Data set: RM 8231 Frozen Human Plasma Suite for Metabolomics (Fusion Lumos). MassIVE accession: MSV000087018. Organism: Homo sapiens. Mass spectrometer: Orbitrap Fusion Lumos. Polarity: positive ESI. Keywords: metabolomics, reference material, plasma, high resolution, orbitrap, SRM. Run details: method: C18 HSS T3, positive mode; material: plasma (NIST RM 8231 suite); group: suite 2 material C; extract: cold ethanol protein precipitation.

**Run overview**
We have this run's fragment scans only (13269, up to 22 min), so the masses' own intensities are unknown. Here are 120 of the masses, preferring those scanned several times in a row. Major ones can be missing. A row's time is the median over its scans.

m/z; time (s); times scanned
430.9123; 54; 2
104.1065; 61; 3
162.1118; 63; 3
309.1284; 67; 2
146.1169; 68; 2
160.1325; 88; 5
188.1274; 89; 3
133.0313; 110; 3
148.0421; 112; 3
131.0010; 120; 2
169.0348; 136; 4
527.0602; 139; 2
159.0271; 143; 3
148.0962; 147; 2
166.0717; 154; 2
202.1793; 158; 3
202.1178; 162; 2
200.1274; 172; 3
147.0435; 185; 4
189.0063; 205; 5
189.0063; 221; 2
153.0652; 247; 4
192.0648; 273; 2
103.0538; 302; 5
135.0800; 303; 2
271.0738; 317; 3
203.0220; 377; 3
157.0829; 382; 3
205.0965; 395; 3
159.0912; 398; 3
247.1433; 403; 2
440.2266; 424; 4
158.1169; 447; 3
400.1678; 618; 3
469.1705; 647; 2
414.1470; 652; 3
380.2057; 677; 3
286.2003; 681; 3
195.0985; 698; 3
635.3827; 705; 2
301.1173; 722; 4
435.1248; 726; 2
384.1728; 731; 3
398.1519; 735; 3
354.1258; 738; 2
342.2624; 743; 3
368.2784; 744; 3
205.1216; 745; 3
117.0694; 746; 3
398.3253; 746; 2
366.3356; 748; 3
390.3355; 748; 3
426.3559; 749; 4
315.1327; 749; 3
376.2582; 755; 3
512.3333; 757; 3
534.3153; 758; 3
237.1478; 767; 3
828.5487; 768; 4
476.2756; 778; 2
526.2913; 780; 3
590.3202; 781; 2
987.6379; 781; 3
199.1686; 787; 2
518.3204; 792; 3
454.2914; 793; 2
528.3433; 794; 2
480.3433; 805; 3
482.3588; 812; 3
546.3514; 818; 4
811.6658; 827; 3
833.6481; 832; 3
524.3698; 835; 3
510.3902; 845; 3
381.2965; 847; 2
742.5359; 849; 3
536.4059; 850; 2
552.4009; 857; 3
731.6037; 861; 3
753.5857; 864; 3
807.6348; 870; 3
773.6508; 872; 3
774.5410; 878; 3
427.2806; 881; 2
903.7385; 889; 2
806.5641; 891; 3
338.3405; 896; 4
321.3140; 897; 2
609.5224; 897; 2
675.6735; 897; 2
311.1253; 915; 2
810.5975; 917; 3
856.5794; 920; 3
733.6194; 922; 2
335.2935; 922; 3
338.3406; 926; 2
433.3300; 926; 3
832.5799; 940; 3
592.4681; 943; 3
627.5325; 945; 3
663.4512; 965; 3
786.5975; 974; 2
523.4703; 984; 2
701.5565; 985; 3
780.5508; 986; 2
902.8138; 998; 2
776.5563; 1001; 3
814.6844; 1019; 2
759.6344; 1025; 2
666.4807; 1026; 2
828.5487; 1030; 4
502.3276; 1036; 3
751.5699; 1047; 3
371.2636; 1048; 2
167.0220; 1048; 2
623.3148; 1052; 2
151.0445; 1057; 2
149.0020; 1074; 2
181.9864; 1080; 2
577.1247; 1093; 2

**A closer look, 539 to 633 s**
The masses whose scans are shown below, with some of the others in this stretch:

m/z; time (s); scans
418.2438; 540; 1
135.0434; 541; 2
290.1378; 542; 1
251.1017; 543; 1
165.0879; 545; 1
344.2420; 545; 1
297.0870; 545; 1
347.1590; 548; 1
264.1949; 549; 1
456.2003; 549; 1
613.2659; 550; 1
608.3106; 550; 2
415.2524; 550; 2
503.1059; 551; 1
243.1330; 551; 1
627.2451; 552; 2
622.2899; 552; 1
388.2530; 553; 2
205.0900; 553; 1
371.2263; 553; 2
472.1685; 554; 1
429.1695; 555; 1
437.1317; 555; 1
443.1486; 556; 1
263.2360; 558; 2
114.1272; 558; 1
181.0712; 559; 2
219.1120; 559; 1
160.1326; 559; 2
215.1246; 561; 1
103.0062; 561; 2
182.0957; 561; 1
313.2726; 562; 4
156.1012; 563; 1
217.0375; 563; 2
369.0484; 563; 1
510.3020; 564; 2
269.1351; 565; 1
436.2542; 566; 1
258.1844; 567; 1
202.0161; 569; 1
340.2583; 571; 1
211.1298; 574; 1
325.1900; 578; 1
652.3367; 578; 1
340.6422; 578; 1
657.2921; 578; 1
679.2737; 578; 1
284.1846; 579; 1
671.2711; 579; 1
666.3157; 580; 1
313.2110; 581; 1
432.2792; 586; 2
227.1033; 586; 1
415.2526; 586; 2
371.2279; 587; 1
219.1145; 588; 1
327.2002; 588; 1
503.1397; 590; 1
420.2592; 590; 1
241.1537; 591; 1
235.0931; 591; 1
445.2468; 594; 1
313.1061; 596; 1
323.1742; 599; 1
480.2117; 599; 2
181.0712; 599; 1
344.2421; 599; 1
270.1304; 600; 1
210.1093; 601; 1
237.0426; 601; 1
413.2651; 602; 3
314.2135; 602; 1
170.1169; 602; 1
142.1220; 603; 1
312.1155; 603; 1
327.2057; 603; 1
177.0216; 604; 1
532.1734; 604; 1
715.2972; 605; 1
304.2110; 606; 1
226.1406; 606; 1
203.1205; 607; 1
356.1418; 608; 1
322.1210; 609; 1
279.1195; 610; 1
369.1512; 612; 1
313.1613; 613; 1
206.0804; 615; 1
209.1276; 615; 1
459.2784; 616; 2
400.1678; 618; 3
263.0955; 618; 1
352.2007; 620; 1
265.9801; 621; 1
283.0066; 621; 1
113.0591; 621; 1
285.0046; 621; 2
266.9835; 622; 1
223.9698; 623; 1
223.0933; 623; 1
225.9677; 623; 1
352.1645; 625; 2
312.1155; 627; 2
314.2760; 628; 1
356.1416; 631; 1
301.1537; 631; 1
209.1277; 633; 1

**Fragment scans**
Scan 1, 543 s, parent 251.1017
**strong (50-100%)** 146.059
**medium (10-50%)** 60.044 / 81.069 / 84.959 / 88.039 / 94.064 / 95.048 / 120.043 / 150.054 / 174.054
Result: [M+H]+ of C12H14N2O4; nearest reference CC(=O)NC(CC(=O)c1ccccc1N)C(=O)O, or a close isomer.
Peak assignments: m/z 60.044 C2H6NO+; m/z 81.069 C6H9+; m/z 88.039 C3H6NO2+; m/z 94.064 C6H8N+; m/z 95.048 C6H7O+; m/z 120.043 C7H6NO+; m/z 146.059 C9H8NO+; m/z 150.054 C8H8NO2+; m/z 174.054 C10H8NO2+

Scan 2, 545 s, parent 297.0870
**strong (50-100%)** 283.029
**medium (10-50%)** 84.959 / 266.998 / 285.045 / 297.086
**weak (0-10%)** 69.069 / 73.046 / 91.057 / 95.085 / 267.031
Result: Small ions: 95.085 C7H11+, 69.069 C5H9+.

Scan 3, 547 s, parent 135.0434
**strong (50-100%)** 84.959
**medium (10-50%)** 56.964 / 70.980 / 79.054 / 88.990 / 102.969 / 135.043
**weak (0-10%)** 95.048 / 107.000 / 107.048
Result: Likely calcium adduct ion: CaC2H11N2O2+. Confidence 0.84.

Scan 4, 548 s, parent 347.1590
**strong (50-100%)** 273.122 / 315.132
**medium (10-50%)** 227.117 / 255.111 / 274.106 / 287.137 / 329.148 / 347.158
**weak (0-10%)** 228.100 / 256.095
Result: The ion is C18H23N2O5+. Confidence 0.99.
Peak assignments: m/z 227.117 C14H15N2O+; m/z 228.100 C14H14NO2+; m/z 255.111 C15H15N2O2+; m/z 256.095 C15H14NO3+; m/z 273.122 C15H17N2O3+; m/z 274.106 C15H16NO4+; m/z 287.137 C16H19N2O3+; m/z 315.132 C17H19N2O4+; m/z 329.148 C18H21N2O4+; m/z 347.158 precursor

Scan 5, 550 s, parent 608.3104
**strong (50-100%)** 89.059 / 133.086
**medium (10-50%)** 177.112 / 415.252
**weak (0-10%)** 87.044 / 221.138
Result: Likely formula C24H46O16 ([M+NH4]+, ion C24H50NO16+). Confidence 0.96. Class: Organooxygen compounds.
Peak assignments: m/z 87.044 C4H7O2+; m/z 89.059 C4H9O2+; m/z 133.086 C6H13O3+; m/z 177.112 C8H17O4+; m/z 221.138 C10H21O5+; m/z 415.252 C21H37NO7+•
Structure candidates for C24H46O16 [M+NH4]+, most likely first: O=C(O)C1OC(OCCOCCOCCOCCOCCOCCOCCOCCOCCO)C(O)C(O)C1O (in silico) (0.12); none of these (0.88)

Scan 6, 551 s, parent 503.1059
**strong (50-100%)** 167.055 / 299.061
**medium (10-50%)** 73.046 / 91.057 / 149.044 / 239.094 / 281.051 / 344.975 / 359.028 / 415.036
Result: Small ions: 167.055 C6H7N4O2+, 149.044 C6H5N4O+.

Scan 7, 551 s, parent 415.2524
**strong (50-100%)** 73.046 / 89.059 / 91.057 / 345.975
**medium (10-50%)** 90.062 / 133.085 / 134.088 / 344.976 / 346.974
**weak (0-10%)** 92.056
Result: Tentative composition C18H39O10+. Much of the strong signal is not assigned to this ion.

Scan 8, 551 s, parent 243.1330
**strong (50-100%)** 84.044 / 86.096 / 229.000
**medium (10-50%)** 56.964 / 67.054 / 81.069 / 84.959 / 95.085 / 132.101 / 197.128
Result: Likely formula C11H18N2O4 ([M+H]+, ion C11H19N2O4+). Confidence 0.81.
Peak assignments: m/z 67.054 C5H7+; m/z 81.069 C6H9+; m/z 84.044 C4H6NO+; m/z 86.096 C5H12N+; m/z 95.085 C7H11+; m/z 132.101 C6H14NO2+
Structure candidates for C11H18N2O4 [M+H]+, most likely first: Pyroglutamylleucine, CC(C)CC(NC(=O)C1CCC(=O)N1)C(=O)O (0.14); PyroglutamylIsoleucine, CCC(C)C(NC(=O)C1CCC(=O)N1)C(=O)O (0.08); CC=C(NC=O)C(=O)NC(CC(C)C)C(=O)O (in silico) (0.03); C=C(NC(C)=O)C(=O)NC(CC(C)C)C(=O)O (in silico) (0.03); none of these (0.72)

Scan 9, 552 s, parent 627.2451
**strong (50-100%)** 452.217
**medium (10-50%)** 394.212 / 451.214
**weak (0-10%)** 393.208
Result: The ion is C24H44NaO17+. This ion alone may not settle the call. Much of the strong signal is not assigned to this ion.

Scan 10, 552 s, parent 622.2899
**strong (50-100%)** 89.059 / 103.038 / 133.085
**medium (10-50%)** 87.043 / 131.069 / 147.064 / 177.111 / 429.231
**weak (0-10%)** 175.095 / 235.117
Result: Likely formula C24H44O17 ([M+NH4]+, ion C24H48NO17+). Confidence 0.97. Class: Organooxygen compounds.
Peak assignments: m/z 87.043 C4H7O2+; m/z 89.059 C4H9O2+; m/z 103.038 C4H7O3+; m/z 131.069 C6H11O3+; m/z 133.085 C6H13O3+; m/z 147.064 C6H11O4+; m/z 175.095 C8H15O4+; m/z 177.111 C8H17O4+; m/z 235.117 C10H19O6+; m/z 429.231 C18H37O11+
Structure candidates for C24H44O17 [M+NH4]+, most likely first: O=C(COCCOCCOCCOCCOCCOCCOCCOCCO)OC1OC(C(=O)O)C(O)C(O)C1O (in silico) (0.14); none of these (0.86)

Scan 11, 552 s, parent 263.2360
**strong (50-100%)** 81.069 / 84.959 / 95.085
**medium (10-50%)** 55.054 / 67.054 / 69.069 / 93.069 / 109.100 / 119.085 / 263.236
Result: The ion is C18H31O+. Confidence 1.00.
Peak assignments: m/z 55.054 C4H7+; m/z 67.054 C5H7+; m/z 69.069 C5H9+; m/z 81.069 C6H9+; m/z 93.069 C7H9+; m/z 95.085 C7H11+; m/z 109.100 C8H13+; m/z 119.085 C9H11+; m/z 263.236 precursor

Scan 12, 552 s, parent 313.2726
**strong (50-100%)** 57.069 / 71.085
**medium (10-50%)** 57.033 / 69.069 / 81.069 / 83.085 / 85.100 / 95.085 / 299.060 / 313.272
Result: A weak lead: MG 16:0, C19H38O4, [M+H-H2O]+. Confidence 0.63.
Peak assignments: m/z 57.033 C3H5O+; m/z 57.069 C4H9+; m/z 69.069 C5H9+; m/z 71.085 C5H11+; m/z 81.069 C6H9+; m/z 83.085 C6H11+; m/z 85.100 C6H13+; m/z 95.085 C7H11+; m/z 313.272 precursor

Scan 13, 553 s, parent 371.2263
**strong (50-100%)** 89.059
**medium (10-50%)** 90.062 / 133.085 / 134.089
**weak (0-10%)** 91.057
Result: [M+H]+ of C16H34O9: Octaethylene glycol, OCCOCCOCCOCCOCCOCCOCCOCCO. Confidence 0.90.
Peak assignments: m/z 89.059 C4H9O2+ (*CCOCCO); m/z 133.085 C6H13O3+ (*CCOCCOCCO)
Structure candidates for C16H34O9 [M+H]+, most likely first: Octaethylene glycol, OCCOCCOCCOCCOCCOCCOCCOCCO (0.90); none of these (0.10)

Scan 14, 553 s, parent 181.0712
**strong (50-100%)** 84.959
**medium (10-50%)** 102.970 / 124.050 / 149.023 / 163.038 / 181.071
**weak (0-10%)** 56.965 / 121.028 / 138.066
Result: Tentative composition C7H9N4O2+. The call may need more than this one scan. Much of the strong signal is not assigned to this ion.

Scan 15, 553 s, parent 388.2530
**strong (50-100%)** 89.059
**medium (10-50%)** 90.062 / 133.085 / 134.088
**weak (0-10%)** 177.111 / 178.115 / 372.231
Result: Elutes with scan 13, and the two masses fit one molecule, C16H34O9, as [M+H]+ there and [M+NH4]+ here. [M+NH4]+ of C16H34O9, probably Octaethylene glycol, OCCOCCOCCOCCOCCOCCOCCOCCO. Confidence 0.79. Class: Organooxygen compounds.
Peak assignments: m/z 89.059 C4H9O2+ (*CCOCCO); m/z 133.085 C6H13O3+ (*CCOCCOCCO); m/z 177.111 C8H17O4+ (*CCOCCOCCOCCO)
Structure candidates for C16H34O9 [M+NH4]+, most likely first: Octaethylene glycol, OCCOCCOCCOCCOCCOCCOCCOCCO (0.79); none of these (0.21)

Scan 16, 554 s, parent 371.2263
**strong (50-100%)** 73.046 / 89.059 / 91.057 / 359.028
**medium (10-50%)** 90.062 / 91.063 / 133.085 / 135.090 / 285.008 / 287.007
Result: Tentatively Octaethylene glycol, OCCOCCOCCOCCOCCOCCOCCOCCO (C16H34O9, [M+H]+). Much of the strong signal is not assigned to this ion.

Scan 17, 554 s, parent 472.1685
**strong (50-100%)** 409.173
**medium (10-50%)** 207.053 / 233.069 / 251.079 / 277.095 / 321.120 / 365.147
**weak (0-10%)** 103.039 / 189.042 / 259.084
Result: Small ions: 103.039 C4H7O3+. Tentative formulas, best first: C19H32NNaO9P+ 0.17.

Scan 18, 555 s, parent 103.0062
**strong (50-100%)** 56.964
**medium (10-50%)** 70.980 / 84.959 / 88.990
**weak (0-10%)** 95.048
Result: Likely inorganic or metal-containing ion. Confidence 0.80.

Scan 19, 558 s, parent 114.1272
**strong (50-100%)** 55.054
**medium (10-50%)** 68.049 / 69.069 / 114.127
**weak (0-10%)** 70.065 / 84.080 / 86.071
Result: The ion is C7H16N+. Confidence 1.00.
Peak assignments: m/z 55.054 C4H7+; m/z 69.069 C5H9+; m/z 70.065 C4H8N+; m/z 84.080 C5H10N+; m/z 114.127 precursor

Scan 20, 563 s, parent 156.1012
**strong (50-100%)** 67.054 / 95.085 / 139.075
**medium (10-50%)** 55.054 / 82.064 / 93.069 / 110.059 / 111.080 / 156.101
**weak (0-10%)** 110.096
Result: The ion is C8H14NO2+. Confidence 0.99.
Peak assignments: m/z 55.054 C4H7+; m/z 67.054 C5H7+; m/z 82.064 C5H8N+; m/z 93.069 C7H9+; m/z 95.085 C7H11+; m/z 110.059 C6H8NO+; m/z 110.096 C7H12N+; m/z 111.080 C7H11O+; m/z 139.075 C8H11O2+; m/z 156.101 precursor

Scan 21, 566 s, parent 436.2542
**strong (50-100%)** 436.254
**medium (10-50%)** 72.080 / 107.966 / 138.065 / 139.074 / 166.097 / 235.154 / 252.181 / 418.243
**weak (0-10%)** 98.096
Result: Mass differences fit H2O to 418.243. Small ions: 139.074 C8H11O2+, 138.065 C6H8N3O+, 98.096 C6H12N+, 72.080 C4H10N+. Tentative formulas, best first: C21H34N5O5+ 0.47.

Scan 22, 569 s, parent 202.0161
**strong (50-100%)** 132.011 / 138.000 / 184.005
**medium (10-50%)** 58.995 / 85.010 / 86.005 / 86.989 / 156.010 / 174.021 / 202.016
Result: The ion is C7H8NO4S+. Confidence 0.99.
Peak assignments: m/z 58.995 C2H3S+; m/z 85.010 C4H5S+; m/z 86.005 C3H4NS+; m/z 86.989 C3H3OS+; m/z 132.011 C4H6NO2S+; m/z 138.000 C6H4NOS+; m/z 156.010 C6H6NO2S+; m/z 174.021 C6H8NO3S+; m/z 184.005 C7H6NO3S+; m/z 202.016 precursor

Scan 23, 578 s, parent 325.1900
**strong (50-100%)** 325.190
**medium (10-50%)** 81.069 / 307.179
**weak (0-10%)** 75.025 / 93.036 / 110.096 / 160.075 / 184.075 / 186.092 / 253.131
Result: Formula C20H24N2O2, ion [M+H]+. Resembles Quinidine (C1C(C=C)C2CCN1C(C(O)c1ccnc3ccc(OC)cc13)C2) but not peak for peak; possibly an isomer.
Peak assignments: m/z 81.069 C6H9+; m/z 110.096 C7H12N+; m/z 160.075 C10H10NO+; m/z 253.131 C16H17N2O+; m/z 307.179 C20H23N2O+; m/z 325.190 precursor

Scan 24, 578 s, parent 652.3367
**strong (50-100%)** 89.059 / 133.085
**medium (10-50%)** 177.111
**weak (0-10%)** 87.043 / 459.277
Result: Likely formula C26H50O17 ([M+NH4]+, ion C26H54NO17+). Confidence 0.97. Class: Organooxygen compounds.
Peak assignments: m/z 87.043 C4H7O2+; m/z 89.059 C4H9O2+; m/z 133.085 C6H13O3+; m/z 177.111 C8H17O4+; m/z 459.277 C20H43O11+
Structure candidates for C26H50O17 [M+NH4]+, most likely first: O=C(O)C1OC(OCCOCCOCCOCCOCCOCCOCCOCCOCCOCCO)C(O)C(O)C1O (in silico) (0.15); none of these (0.85)

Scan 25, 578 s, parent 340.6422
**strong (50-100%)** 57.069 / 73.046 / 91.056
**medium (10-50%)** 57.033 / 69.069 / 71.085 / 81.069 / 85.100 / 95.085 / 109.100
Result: Small ions: 109.100 C8H13+, 95.085 C7H11+, 85.100 C6H13+, 81.069 C6H9+, 71.085 C5H11+, 69.069 C5H9+, 57.069 C4H9+, 57.033 C3H5O+.

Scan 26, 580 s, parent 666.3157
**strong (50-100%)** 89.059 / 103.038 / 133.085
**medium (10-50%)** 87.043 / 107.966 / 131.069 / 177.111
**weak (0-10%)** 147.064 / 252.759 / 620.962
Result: Likely formula C26H48O18 ([M+NH4]+, ion C26H52NO18+). Confidence 0.96. Class: Organooxygen compounds.
Peak assignments: m/z 87.043 C4H7O2+; m/z 89.059 C4H9O2+; m/z 103.038 C4H7O3+; m/z 131.069 C6H11O3+; m/z 133.085 C6H13O3+; m/z 147.064 C6H11O4+; m/z 177.111 C8H17O4+
Structure candidates for C26H48O18 [M+NH4]+, most likely first: O=C(COCCOCCOCCOCCOCCOCCOCCOCCOCCO)OC1OC(C(=O)O)C(O)C(O)C1O (in silico) (0.09); O=C(O)COCCOCCOCCOCCOCCOCCOCCOCCOCCOC1OC(C(=O)O)C(O)C(O)C1O (in silico) (0.04); none of these (0.87)

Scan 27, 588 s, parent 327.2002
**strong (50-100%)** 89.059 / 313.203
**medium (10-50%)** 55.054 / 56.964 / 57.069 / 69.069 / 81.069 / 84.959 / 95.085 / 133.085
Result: Tentatively heptaethylene glycol, OCCOCCOCCOCCOCCOCCOCCO (C14H30O8, [M+H]+). Confidence 0.67.
Peak assignments: m/z 55.054 C4H7+; m/z 57.069 C4H9+; m/z 69.069 C5H9+; m/z 81.069 C6H9+; m/z 89.059 C4H9O2+; m/z 95.085 C7H11+; m/z 133.085 C6H13O3+
Structure candidates for C14H30O8 [M+H]+, most likely first: heptaethylene glycol, OCCOCCOCCOCCOCCOCCOCCO (0.67); none of these (0.33)

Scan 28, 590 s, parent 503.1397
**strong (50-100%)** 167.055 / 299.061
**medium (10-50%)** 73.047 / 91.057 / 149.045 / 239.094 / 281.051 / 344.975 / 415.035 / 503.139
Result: Small ions: 167.055 C6H7N4O2+, 149.045 C6H5N4O+.

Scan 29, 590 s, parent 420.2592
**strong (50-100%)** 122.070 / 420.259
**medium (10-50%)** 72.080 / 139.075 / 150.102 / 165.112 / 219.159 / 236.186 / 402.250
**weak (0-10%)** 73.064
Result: Likely formula C21H33N5O4 ([M+H]+, ion C21H34N5O4+). Confidence 0.91. Class: Diazinanes.
Peak assignments: m/z 72.080 C4H10N+; m/z 73.064 C4H9O+; m/z 122.070 C6H8N3+; m/z 139.075 C8H11O2+; m/z 150.102 C8H12N3+; m/z 165.112 C8H13N4+; m/z 219.159 C12H19N4+; m/z 236.186 C12H22N5+; m/z 420.259 precursor

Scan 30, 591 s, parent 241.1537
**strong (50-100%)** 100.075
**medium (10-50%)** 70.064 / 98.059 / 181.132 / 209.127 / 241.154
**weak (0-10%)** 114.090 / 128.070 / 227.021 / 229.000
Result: The ion is C12H21N2O3+. Confidence 0.98. Class: Carboxylic acids and derivatives.
Peak assignments: m/z 70.064 C4H8N+; m/z 98.059 C5H8NO+; m/z 100.075 C5H10NO+; m/z 114.090 C6H12NO+; m/z 128.070 C6H10NO2+; m/z 181.132 C10H17N2O+; m/z 209.127 C11H17N2O2+; m/z 241.154 precursor
Structure candidates for C12H20N2O3 [M+H]+, most likely first: Methylcordysinin A, COC1CCC2C(=O)NC(CC(C)C)C(=O)N12 (0.28); Gallaecimonamide B, COC12CCCN1C(=O)C(CC(C)C)NC2=O (0.28); none of these (0.44)

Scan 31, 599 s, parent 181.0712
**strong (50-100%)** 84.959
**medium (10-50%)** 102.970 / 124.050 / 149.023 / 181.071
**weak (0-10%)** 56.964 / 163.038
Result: Tentative composition C7H9N4O2+. The call may need more than this one scan. Much of the strong signal is not assigned to this ion.

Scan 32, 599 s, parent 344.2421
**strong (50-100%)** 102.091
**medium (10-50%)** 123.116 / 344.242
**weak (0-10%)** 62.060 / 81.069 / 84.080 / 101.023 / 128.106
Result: Likely formula C18H33NO5 ([M+H]+, ion C18H34NO5+). Confidence 0.96.
Peak assignments: m/z 62.060 C2H8NO+; m/z 81.069 C6H9+; m/z 84.080 C5H10N+; m/z 101.023 C4H5O3+; m/z 102.091 C5H12NO+; m/z 123.116 C9H15+; m/z 128.106 C7H14NO+; m/z 344.242 precursor

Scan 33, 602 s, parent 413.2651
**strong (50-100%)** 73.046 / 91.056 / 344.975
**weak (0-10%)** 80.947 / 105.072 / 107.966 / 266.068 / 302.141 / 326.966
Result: Tentative composition C24H38NaO4+. A better scan would help confirm this. Much of the strong signal is not assigned to this ion.

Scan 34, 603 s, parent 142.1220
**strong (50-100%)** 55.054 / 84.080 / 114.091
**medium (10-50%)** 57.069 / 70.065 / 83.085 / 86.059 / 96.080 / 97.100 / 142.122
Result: Likely formula C8H15NO ([M+H]+, ion C8H16NO+). Confidence 0.73.
Peak assignments: m/z 55.054 C4H7+; m/z 57.069 C4H9+; m/z 70.065 C4H8N+; m/z 83.085 C6H11+; m/z 84.080 C5H10N+; m/z 86.059 C4H8NO+; m/z 96.080 C6H10N+; m/z 97.100 C7H13+; m/z 114.091 C6H12NO+; m/z 142.122 precursor
Structure candidates for C8H17NO2 [M+H-H2O]+, most likely first: Pregabalin, CC(C)CC(CN)CC(=O)O (0.11); none of these (0.89)

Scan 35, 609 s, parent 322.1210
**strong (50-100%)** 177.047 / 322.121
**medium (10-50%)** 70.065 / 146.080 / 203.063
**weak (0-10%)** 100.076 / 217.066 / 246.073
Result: Likely formula C15H19N3O3S ([M+H]+, ion C15H20N3O3S+). Confidence 0.99. Class: Diazinanes.
Peak assignments: m/z 70.065 C4H8N+; m/z 100.076 C5H10NO+; m/z 146.080 C6H12NO3+; m/z 177.047 C9H9N2S+; m/z 203.063 C11H11N2S+; m/z 217.066 C13H13OS+; m/z 322.121 precursor
Structure candidates for C15H19N3O3S [M+H]+, most likely first: O=C(O)COCCN1CCN(c2nsc3ccccc23)CC1 (in silico) (0.23); none of these (0.77)

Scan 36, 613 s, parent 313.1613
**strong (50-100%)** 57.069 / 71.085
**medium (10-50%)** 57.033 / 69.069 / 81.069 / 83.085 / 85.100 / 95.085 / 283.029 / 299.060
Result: Tentative composition C14H26NaO6+. The call may need more than this one scan. Confidence 0.64.
Peak assignments: m/z 57.033 C3H5O+; m/z 57.069 C4H9+; m/z 69.069 C5H9+; m/z 71.085 C5H11+; m/z 81.069 C6H9+; m/z 83.085 C6H11+; m/z 85.100 C6H13+; m/z 95.085 C7H11+

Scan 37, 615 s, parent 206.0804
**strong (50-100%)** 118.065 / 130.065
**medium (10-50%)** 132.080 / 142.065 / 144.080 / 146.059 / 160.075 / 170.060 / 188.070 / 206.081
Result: C11H11NO3, seen as [M+H]+. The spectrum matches Indolelactic acid, O=C(O)C(O)Cc1c[nH]c2ccccc12 (MSI level 2).
Peak assignments: m/z 118.065 C8H8N+ (*c1c[nH]c2ccccc12); m/z 130.065 C9H8N+ indolylmethyl (quinolinium); m/z 132.080 C9H10N+ (*Cc1c[nH]c2ccccc12); m/z 142.065 C10H8N+; m/z 144.080 C10H10N+; m/z 146.059 C9H8NO+; m/z 160.075 C10H10NO+; m/z 170.060 C11H8NO+; m/z 188.070 C11H10NO2+; m/z 206.081 precursor

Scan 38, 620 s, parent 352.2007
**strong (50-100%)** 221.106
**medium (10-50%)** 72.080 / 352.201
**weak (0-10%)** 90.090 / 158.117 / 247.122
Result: The ion is C21H26N3O2+. Confidence 0.95.
Peak assignments: m/z 72.080 C4H10N+; m/z 90.090 C4H12NO+; m/z 158.117 C8H16NO2+; m/z 221.106 C15H13N2+; m/z 247.122 C17H15N2+; m/z 352.201 precursor

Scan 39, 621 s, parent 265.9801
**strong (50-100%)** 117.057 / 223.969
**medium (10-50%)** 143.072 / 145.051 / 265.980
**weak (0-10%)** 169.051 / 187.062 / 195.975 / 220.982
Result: Tentative composition C11H9BrNO2+. Confidence 0.79.
Peak assignments: m/z 117.057 C8H7N+•; m/z 143.072 C10H9N+•; m/z 145.051 C9H7NO+•; m/z 195.975 C8H7BrN+; m/z 223.969 C9H7BrNO+; m/z 265.980 precursor

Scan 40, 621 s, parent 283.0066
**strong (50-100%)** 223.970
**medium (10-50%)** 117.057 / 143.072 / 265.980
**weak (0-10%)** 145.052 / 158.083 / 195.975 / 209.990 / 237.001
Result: Tentatively 5-Bromo-tryptophan, NC(Cc1c[nH]c2ccc(Br)cc12)C(=O)O or a related isomer (C11H11BrN2O2, [M+H]+). Confidence 0.51. Class: Indoles and derivatives.
Peak assignments: m/z 117.057 C8H7N+•; m/z 143.072 C10H9N+•; m/z 195.975 C8H7BrN+; m/z 209.990 C9H9BrN+; m/z 223.970 C9H7BrNO+; m/z 237.001 C10H10BrN2+; m/z 265.980 C11H9BrNO2+
Structure candidates for C11H11BrN2O2 [M+H]+, most likely first: 5-Bromo-tryptophan, NC(Cc1c[nH]c2ccc(Br)cc12)C(=O)O (0.22); 2-amino-3-(6-bromo-1H-indol-3-yl)propanoic acid, NC(Cc1c[nH]c2cc(Br)ccc12)C(=O)O (0.18); none of these (0.60)

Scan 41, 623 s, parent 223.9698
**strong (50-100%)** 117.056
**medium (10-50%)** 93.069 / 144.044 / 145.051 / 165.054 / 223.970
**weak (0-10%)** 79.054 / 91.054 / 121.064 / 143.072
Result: Likely formula C9H6BrNO ([M+H]+, ion C9H7BrNO+). Confidence 0.97.
Peak assignments: m/z 79.054 C6H7+; m/z 91.054 C7H7+; m/z 117.056 C8H7N+•; m/z 144.044 C9H6NO+; m/z 145.051 C9H7NO+•; m/z 223.970 precursor

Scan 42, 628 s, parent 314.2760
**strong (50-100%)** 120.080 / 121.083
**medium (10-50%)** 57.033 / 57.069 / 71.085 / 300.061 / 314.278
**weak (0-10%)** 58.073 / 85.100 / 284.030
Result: Small ions: 85.100 C6H13+, 71.085 C5H11+, 57.069 C4H9+, 57.033 C3H5O+.

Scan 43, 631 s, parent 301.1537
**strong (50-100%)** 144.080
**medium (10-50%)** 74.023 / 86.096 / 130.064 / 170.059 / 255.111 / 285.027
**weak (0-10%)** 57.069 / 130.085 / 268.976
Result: The ion is C17H21N2O3+. Confidence 0.99.
Peak assignments: m/z 57.069 C4H9+; m/z 74.023 C2H4NO2+; m/z 86.096 C5H12N+; m/z 130.064 C9H8N+; m/z 130.085 C6H12NO2+; m/z 144.080 C10H10N+; m/z 170.059 C11H8NO+; m/z 255.111 C15H15N2O2+

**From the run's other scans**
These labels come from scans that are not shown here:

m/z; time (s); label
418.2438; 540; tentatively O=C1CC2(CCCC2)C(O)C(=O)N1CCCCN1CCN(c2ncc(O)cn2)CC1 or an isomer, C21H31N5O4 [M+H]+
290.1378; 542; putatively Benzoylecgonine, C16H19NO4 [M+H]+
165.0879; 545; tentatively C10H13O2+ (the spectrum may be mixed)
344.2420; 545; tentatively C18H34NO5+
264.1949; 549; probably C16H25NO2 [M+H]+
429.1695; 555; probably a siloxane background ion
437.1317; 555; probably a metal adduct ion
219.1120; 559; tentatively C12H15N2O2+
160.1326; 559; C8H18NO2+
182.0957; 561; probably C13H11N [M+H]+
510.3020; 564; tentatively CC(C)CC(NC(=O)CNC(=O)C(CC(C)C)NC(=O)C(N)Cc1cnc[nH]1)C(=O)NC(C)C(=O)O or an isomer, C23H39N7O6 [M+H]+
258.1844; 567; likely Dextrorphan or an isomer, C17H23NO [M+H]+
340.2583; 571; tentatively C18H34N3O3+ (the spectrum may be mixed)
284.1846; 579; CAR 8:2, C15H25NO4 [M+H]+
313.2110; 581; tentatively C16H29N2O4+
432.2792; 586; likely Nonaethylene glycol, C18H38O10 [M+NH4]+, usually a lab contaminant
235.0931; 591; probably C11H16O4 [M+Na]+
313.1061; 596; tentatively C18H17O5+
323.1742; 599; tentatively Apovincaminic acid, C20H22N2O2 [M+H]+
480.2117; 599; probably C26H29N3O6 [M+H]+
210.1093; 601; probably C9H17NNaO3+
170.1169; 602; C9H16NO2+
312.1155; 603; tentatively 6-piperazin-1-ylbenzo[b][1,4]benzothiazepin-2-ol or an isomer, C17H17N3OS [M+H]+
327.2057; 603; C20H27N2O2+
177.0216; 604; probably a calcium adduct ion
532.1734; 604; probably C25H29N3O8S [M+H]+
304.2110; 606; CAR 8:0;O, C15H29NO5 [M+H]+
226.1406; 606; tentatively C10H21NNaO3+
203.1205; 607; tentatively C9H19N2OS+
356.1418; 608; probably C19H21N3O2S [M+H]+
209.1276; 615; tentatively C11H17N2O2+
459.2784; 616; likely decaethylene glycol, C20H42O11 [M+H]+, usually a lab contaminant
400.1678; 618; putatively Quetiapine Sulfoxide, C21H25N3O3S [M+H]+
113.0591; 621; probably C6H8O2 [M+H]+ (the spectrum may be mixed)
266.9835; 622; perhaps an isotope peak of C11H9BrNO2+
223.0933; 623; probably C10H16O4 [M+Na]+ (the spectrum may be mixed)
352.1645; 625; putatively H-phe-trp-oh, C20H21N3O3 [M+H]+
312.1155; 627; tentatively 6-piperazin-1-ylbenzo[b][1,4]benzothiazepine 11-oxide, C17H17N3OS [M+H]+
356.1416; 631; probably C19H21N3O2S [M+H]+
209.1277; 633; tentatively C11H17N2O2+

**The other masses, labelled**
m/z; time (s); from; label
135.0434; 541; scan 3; probably a calcium adduct ion
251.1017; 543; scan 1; tentatively CC(=O)NC(CC(=O)c1ccccc1N)C(=O)O or an isomer, C12H14N2O4 [M+H]+
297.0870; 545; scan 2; unknown
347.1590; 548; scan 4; C18H23N2O5+
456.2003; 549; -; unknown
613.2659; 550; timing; probably [M+Na]+ of the molecule that gives 608.3106 (C24H46O16)
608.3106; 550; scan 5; probably C24H46O16 [M+NH4]+
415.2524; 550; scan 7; tentatively C18H39O10+ (the spectrum may be mixed), in a PEG-type series, so probably a contaminant
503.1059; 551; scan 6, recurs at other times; unknown (perhaps background, or a peak's tail)
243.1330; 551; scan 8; probably C11H18N2O4 [M+H]+
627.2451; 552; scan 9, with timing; probably [M+Na]+ of the molecule that gives 622.2899 (C24H44O17)
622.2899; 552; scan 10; probably C24H44O17 [M+NH4]+
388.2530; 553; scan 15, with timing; probably [M+NH4]+ of the molecule that gives 371.2263 (Octaethylene glycol), usually a lab contaminant
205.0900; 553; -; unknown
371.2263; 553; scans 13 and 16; Octaethylene glycol, C16H34O9 [M+H]+, usually a lab contaminant
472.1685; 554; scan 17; unknown
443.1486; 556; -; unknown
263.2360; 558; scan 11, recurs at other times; C18H31O+ (perhaps background, or a peak's tail)
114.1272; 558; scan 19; C7H16N+
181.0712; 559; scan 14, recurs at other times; tentatively C7H9N4O2+ (the spectrum may be mixed) (perhaps background, or a peak's tail)
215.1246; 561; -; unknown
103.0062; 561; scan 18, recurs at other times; probably an inorganic or metal-containing ion (perhaps background, or a peak's tail)
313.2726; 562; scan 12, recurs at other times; tentatively MG 16:0, C19H38O4 [M+H-H2O]+ (perhaps background, or a peak's tail)
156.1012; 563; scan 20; C8H14NO2+
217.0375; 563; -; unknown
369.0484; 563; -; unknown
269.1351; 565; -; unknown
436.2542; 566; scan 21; unknown
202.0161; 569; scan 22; C7H8NO4S+
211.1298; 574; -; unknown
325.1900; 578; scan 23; tentatively Quinidine or an isomer, C20H24N2O2 [M+H]+
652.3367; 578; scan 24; probably C26H50O17 [M+NH4]+
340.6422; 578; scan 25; unknown
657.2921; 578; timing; probably [M+Na]+ of the molecule that gives 652.3367 (C26H50O17)
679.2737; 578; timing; probably [M+2Na-H]+ of the molecule that gives 652.3367 (C26H50O17)
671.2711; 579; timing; probably [M+Na]+ of the molecule that gives 666.3157 (C26H48O18)
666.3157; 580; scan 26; probably C26H48O18 [M+NH4]+
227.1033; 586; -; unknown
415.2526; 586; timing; probably [M+H]+ of the molecule that gives 432.2792 (likely Nonaethylene glycol), usually a lab contaminant
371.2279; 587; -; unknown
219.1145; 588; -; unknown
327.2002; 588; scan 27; tentatively heptaethylene glycol, C14H30O8 [M+H]+, usually a lab contaminant
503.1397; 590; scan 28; unknown
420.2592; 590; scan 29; probably C21H33N5O4 [M+H]+
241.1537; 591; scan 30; C12H21N2O3+
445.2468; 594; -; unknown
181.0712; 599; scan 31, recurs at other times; tentatively C7H9N4O2+ (the spectrum may be mixed) (perhaps background, or a peak's tail)
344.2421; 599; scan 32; probably C18H33NO5 [M+H]+
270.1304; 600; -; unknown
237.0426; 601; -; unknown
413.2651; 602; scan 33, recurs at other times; tentatively C24H38NaO4+ (the spectrum may be mixed) (perhaps background, or a peak's tail)
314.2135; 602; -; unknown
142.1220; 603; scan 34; probably C8H15NO [M+H]+
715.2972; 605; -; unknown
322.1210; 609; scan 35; probably C15H19N3O3S [M+H]+
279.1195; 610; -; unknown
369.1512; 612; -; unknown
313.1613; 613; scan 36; tentatively C14H26NaO6+
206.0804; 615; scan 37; putatively Indolelactic acid, C11H11NO3 [M+H]+
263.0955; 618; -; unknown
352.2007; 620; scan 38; C21H26N3O2+
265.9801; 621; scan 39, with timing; probably [M+H-NH3]+ of the molecule that gives 283.0066 (tentatively 5-Bromo-tryptophan or an isomer)
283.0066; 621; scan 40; tentatively 5-Bromo-tryptophan or an isomer, C11H11BrN2O2 [M+H]+
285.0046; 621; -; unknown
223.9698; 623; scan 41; probably C9H6BrNO [M+H]+
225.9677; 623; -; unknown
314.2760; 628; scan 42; unknown
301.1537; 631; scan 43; C17H21N2O3+

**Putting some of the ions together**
- At 550 s, 2 masses probably come from one molecule, C24H46O16: 608.3106 [M+NH4]+ and 613.2659 [M+Na]+.
- At 552 s, 2 masses probably come from one molecule, C24H44O17: 622.2899 [M+NH4]+ and 627.2451 [M+Na]+.
- At 553 s, 2 masses probably come from one molecule, Octaethylene glycol (C16H34O9), usually a lab contaminant: 371.2263 [M+H]+ and 388.2530 [M+NH4]+.
- At 578 s, 3 masses probably come from one molecule, C26H50O17: 652.3367 [M+NH4]+, 657.2921 [M+Na]+ and 679.2737 [M+2Na-H]+.
- At 580 s, 2 masses probably come from one molecule, C26H48O18: 666.3157 [M+NH4]+ and 671.2711 [M+Na]+.
- At 586 s, 2 masses probably come from one molecule, likely Nonaethylene glycol (C18H38O10), usually a lab contaminant: 432.2792 [M+NH4]+ and 415.2526 [M+H]+.
- At 621 s, 2 masses probably come from one molecule, tentatively 5-Bromo-tryptophan or an isomer (C11H11BrN2O2): 283.0066 [M+H]+ and 265.9801 [M+H-NH3]+.